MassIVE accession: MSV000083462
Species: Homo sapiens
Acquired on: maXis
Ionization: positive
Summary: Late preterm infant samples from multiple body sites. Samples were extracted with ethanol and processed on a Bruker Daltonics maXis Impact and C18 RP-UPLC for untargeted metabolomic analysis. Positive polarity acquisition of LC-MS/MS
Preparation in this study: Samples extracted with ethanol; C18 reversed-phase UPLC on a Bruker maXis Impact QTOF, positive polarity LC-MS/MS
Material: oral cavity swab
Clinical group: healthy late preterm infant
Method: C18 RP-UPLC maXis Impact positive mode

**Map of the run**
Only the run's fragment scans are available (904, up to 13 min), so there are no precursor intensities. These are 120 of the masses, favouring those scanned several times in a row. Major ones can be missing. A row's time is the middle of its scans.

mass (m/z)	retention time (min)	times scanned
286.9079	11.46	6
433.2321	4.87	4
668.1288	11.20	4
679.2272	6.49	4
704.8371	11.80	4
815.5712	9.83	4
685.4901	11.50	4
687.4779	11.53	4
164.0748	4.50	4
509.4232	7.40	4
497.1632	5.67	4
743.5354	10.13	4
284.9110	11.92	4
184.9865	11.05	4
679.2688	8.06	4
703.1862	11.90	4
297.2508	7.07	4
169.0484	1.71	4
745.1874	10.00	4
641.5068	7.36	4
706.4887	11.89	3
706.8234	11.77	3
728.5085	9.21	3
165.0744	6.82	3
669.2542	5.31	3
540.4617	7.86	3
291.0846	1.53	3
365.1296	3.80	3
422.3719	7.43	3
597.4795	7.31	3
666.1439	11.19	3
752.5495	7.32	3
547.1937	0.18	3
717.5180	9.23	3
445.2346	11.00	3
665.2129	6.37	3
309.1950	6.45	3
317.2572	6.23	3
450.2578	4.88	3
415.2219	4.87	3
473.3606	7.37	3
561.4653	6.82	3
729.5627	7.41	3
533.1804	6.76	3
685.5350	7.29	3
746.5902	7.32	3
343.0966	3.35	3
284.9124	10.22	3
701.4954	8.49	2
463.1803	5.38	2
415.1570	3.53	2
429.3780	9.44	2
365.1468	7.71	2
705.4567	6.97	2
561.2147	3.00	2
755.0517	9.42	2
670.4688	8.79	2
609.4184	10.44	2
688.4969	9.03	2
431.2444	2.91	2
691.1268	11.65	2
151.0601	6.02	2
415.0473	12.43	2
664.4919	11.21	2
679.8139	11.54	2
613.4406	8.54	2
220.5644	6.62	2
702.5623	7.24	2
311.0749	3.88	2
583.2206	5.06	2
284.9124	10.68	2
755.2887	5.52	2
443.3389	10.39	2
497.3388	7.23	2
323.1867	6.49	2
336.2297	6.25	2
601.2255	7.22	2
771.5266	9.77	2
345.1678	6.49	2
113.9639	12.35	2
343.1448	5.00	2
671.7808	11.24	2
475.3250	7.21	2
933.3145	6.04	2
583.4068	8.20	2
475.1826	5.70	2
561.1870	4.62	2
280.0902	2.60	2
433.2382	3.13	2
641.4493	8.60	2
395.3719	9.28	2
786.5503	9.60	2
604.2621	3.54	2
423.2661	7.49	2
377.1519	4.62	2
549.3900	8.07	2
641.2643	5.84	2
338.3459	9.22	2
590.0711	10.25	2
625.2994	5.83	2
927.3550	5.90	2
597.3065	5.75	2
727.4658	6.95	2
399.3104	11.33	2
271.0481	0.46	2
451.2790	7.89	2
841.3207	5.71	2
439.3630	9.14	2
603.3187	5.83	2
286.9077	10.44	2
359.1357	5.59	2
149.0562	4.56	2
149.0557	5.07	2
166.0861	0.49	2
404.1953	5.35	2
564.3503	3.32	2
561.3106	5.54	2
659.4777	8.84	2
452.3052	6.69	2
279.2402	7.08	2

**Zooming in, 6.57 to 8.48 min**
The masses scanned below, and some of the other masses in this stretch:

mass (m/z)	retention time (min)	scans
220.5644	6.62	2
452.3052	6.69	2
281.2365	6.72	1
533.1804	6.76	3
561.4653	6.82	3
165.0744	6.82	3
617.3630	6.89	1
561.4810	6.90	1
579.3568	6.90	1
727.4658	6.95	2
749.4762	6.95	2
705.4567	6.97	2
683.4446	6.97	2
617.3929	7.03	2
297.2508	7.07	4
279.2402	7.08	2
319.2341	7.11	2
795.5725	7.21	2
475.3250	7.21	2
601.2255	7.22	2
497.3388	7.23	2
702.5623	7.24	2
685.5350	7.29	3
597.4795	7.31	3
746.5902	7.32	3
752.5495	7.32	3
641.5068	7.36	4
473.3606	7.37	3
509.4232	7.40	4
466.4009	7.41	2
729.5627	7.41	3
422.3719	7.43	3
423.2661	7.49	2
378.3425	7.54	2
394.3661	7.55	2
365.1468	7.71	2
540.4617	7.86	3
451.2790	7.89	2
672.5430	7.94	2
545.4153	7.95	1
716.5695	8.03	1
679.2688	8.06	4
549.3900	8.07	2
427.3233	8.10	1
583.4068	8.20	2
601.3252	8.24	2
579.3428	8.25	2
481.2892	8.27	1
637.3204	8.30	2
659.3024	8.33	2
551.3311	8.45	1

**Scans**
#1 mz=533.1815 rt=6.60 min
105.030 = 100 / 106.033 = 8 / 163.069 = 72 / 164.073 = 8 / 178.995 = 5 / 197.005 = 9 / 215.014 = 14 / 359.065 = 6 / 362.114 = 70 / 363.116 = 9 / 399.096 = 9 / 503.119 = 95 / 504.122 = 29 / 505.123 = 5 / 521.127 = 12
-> Tentative composition C30H29O9+. Another ion of the same compound would help confirm this. Much of the strong signal is not assigned to this ion.

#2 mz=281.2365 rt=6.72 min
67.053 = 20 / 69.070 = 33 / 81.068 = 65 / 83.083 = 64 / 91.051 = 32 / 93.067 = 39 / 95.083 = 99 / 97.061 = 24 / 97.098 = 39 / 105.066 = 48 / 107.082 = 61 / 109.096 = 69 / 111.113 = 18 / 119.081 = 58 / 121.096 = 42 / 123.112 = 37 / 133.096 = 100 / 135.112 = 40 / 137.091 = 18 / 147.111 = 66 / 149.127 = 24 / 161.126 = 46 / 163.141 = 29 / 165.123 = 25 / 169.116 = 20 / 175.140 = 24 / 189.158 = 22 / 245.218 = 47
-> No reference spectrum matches. Formula: undetermined. Mass differences fit 2 H2O to 245.218. Fragments with one fitting formula: 69.070 C5H9+.

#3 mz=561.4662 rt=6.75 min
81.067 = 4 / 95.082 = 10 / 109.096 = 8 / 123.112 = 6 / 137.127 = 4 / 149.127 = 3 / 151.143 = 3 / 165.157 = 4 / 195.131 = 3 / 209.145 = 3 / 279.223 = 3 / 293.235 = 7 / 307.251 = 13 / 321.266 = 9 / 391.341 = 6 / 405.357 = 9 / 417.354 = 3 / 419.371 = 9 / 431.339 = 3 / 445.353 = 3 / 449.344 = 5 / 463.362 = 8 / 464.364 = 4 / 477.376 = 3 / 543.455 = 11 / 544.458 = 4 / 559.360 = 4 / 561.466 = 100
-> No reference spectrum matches. Formula: undetermined. Mass differences fit H2O to 543.455.

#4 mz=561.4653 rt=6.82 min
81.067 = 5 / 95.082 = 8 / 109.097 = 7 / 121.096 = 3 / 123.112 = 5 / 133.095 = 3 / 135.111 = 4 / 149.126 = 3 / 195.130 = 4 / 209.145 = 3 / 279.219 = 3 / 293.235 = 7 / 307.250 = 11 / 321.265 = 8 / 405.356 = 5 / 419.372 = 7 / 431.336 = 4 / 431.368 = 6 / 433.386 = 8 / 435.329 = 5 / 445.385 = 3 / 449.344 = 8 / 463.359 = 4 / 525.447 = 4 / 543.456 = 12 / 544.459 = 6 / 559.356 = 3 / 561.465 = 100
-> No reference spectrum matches. Formula: undetermined. Mass differences fit H2O to 543.456, 2 H2O to 525.447. Fragments with one fitting formula: 121.096 C4H13N2O2+.

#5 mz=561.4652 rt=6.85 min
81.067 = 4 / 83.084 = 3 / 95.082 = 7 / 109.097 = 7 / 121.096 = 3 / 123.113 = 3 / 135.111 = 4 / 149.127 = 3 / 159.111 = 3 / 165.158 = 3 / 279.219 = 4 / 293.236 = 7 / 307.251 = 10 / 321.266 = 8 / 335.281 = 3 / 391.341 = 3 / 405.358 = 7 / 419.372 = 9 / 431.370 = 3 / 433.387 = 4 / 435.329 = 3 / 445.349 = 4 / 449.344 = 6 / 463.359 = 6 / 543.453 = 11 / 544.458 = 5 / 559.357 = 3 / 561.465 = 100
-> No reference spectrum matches. Formula: undetermined. Mass differences fit H2O to 543.453. Fragments with one fitting formula: 135.111 C5H15N2O2+, 121.096 C4H13N2O2+.

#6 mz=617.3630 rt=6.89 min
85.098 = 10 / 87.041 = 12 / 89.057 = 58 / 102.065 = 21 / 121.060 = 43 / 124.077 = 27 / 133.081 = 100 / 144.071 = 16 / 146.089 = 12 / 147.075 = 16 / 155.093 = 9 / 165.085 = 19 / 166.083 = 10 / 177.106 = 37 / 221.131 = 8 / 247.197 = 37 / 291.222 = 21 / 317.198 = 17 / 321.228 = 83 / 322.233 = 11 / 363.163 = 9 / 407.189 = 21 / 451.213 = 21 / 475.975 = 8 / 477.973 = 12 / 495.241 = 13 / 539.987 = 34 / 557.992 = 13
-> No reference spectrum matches. Formula: undetermined. Fragments with one fitting formula: 147.075 C5H11N2O3+, 102.065 C3H8N3O+.

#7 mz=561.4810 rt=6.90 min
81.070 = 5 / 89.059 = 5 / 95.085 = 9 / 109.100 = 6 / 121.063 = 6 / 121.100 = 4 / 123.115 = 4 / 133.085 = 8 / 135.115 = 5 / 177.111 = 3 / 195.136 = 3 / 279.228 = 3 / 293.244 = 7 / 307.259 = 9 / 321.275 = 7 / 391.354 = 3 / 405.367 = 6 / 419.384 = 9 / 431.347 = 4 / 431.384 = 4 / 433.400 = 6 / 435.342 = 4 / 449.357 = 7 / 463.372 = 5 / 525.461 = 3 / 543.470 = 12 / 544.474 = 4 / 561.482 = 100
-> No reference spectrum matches. Formula: undetermined. Mass differences fit H2O to 543.470, 2 H2O to 525.461. Fragments with one fitting formula: 89.059 C4H9O2+. Often a marker: 89.059 (polyethylene glycol unit); isomers are possible.

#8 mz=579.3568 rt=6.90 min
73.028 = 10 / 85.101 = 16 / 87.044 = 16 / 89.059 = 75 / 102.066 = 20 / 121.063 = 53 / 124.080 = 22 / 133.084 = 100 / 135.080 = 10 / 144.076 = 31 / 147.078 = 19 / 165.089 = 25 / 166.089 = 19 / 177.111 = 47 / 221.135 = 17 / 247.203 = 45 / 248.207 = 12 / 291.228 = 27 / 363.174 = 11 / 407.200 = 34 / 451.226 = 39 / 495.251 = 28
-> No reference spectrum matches. Formula: undetermined. Fragments with one fitting formula: 89.059 C4H9O2+, 87.044 C4H7O2+, 85.101 C6H13+, 73.028 C3H5O2+. Often a marker: 89.059 (polyethylene glycol unit); isomers are possible.

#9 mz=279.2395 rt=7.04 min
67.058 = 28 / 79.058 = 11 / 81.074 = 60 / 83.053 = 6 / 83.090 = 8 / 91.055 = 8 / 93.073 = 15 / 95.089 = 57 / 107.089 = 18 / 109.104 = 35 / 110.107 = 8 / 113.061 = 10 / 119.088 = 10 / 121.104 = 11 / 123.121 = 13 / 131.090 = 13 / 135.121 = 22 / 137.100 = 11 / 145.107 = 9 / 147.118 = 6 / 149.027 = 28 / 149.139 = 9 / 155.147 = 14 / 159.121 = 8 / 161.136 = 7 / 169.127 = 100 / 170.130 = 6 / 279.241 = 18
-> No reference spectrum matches. Formula: undetermined. Fragments with one fitting formula: 149.139 C5H17N4O+.

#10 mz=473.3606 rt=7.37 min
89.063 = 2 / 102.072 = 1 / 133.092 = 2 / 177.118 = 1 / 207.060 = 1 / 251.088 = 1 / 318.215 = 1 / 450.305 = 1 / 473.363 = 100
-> Tentative composition C30H49O4+. This scan alone may not settle the call.

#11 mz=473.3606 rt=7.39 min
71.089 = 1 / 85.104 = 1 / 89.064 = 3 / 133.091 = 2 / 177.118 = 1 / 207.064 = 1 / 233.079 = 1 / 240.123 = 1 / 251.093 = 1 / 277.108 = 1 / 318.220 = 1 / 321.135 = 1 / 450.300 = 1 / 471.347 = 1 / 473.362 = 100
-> Tentative composition C30H49O4+. This scan alone may not settle the call.

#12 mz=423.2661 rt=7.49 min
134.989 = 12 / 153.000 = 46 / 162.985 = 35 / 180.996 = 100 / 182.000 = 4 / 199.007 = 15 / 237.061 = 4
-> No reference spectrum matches. Tentative formulas, best first: C23H39N2O3S+, score 0.11.

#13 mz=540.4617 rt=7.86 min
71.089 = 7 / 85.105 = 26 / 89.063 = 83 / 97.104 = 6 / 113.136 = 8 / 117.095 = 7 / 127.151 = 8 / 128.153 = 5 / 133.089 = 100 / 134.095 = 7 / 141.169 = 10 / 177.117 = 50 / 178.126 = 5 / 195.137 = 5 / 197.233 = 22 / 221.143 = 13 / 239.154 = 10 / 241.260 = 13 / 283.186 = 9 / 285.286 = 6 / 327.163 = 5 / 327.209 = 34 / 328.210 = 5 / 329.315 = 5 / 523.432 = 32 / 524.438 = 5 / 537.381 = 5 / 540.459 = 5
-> Tentative composition C32H62NO5+. This scan alone may not settle the call.

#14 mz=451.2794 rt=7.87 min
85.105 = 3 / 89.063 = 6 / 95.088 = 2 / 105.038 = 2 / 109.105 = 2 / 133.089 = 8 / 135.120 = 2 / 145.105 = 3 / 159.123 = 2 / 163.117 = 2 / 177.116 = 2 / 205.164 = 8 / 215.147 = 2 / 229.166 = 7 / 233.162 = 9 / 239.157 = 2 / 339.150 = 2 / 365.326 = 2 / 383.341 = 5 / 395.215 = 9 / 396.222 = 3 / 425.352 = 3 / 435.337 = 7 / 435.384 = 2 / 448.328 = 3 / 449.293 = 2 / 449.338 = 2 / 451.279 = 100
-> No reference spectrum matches. Formula: undetermined. Mass differences fit C4H8 to 395.215. Fragments with one fitting formula: 95.088 C7H11+.

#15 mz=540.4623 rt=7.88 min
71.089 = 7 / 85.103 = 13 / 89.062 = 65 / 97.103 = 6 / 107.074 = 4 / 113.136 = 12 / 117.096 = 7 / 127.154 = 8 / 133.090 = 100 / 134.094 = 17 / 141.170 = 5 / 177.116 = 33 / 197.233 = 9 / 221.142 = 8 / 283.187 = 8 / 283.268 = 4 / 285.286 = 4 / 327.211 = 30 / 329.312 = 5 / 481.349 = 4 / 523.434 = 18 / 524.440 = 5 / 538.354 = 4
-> Tentative composition C32H62NO5+. This scan alone may not settle the call.

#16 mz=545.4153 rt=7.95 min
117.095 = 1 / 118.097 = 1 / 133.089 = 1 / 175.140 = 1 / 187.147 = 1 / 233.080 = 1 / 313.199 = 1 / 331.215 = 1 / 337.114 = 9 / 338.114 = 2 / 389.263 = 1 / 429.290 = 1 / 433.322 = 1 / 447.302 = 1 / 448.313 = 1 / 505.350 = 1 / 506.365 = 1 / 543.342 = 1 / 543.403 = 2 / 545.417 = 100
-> Tentative composition C32H58NaO5+. Another ion of the same compound would help confirm this.

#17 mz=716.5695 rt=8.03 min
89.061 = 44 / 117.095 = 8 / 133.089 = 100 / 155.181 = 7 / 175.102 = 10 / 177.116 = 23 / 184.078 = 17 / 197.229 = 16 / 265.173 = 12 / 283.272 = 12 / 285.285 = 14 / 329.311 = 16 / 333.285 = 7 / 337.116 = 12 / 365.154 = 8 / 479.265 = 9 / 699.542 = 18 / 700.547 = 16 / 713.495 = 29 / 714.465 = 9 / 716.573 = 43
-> Likely formula C40H77NO9 ([M+H]+, ion C40H78NO9+). This scan alone may not settle the call.

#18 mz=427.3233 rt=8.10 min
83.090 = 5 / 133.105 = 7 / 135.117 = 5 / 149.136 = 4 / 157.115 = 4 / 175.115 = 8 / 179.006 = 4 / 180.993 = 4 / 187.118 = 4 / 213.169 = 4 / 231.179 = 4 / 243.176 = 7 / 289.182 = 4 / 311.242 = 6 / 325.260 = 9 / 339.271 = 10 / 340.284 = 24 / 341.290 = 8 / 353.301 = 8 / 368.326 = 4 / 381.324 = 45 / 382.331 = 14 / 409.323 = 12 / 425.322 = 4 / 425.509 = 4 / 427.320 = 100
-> Tentative composition C28H43O3+. This scan alone may not settle the call.

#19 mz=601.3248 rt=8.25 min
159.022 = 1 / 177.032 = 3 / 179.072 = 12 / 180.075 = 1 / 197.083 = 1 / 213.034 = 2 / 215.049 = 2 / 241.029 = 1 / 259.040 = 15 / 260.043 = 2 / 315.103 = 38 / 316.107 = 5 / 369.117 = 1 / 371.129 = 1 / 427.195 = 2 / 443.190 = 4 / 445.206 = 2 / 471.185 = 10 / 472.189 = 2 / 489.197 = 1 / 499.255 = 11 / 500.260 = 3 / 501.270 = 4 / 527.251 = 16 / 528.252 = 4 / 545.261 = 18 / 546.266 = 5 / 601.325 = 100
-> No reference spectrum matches. Tentative formulas, best first: C30H49O12+, score 0.18. Mass differences fit C4H8 to 545.261.

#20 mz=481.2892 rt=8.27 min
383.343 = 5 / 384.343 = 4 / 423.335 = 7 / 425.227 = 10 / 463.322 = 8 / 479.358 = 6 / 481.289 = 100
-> Tentative composition C32H37N2O2+. This scan alone may not settle the call.

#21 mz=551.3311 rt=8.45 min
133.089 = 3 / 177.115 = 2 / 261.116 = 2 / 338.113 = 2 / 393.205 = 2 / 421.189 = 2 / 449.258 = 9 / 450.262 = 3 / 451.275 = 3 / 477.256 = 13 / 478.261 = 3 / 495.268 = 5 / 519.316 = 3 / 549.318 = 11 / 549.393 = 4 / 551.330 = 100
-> Likely formula C33H43FN2O4 ([M+H]+, ion C33H44FN2O4+). This scan alone may not settle the call.
Candidates for C33H43FN2O4 [M+H]+, with the chance of each: Cc1nc2c(cc(C3CCC(C)(C)CC3)n2C)c(-c2cc(F)c3c(c2C)CCCO3)c1C(OC(C)(C)C)C(=O)O: 0.27; other: 0.73

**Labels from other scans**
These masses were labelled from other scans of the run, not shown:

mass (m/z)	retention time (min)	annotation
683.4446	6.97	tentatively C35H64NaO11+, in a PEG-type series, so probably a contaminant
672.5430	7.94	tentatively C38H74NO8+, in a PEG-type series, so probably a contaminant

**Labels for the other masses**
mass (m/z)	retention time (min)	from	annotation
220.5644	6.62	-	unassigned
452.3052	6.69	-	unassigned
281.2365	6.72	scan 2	unassigned
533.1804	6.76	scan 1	tentatively C30H29O9+ (the spectrum may be mixed)
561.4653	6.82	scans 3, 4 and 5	unassigned
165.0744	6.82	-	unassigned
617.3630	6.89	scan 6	unassigned
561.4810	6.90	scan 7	unassigned
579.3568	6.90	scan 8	unassigned
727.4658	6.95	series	likely an ethoxylated polymer, in a series 44.026 Da apart in neutral mass
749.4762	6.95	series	likely an ethoxylated polymer, in a series 44.026 Da apart in neutral mass
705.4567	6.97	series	likely an ethoxylated polymer, in a series 44.026 Da apart in neutral mass
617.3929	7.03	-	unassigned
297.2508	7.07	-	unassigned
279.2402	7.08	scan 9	unassigned
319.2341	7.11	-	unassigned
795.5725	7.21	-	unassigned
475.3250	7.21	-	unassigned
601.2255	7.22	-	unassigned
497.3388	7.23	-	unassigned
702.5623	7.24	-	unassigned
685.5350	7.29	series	likely an ethoxylated polymer, in a series 44.026 Da apart in neutral mass
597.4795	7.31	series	likely an ethoxylated polymer, in a series 44.026 Da apart in neutral mass
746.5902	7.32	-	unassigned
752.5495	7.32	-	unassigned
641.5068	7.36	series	likely an ethoxylated polymer, in a series 44.026 Da apart in neutral mass
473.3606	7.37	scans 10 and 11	tentatively C30H49O4+
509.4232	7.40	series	likely an ethoxylated polymer, in a series 44.026 Da apart in neutral mass
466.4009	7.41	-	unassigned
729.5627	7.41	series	likely an ethoxylated polymer, in a series 44.026 Da apart in neutral mass
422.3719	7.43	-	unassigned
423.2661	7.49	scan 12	unassigned
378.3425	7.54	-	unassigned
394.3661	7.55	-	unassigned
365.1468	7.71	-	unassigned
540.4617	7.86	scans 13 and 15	tentatively C32H62NO5+, in a PEG-type series, so probably a contaminant
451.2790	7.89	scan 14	unassigned
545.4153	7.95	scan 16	tentatively C32H58NaO5+
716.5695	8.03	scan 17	probably C40H77NO9 [M+H]+, in a PEG-type series, so probably a contaminant
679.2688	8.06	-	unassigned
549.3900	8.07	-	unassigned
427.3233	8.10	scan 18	tentatively C28H43O3+
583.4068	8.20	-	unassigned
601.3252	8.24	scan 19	unassigned
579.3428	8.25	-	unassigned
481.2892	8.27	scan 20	tentatively C32H37N2O2+
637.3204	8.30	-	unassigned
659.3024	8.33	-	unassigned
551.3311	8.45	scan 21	probably C33H43FN2O4 [M+H]+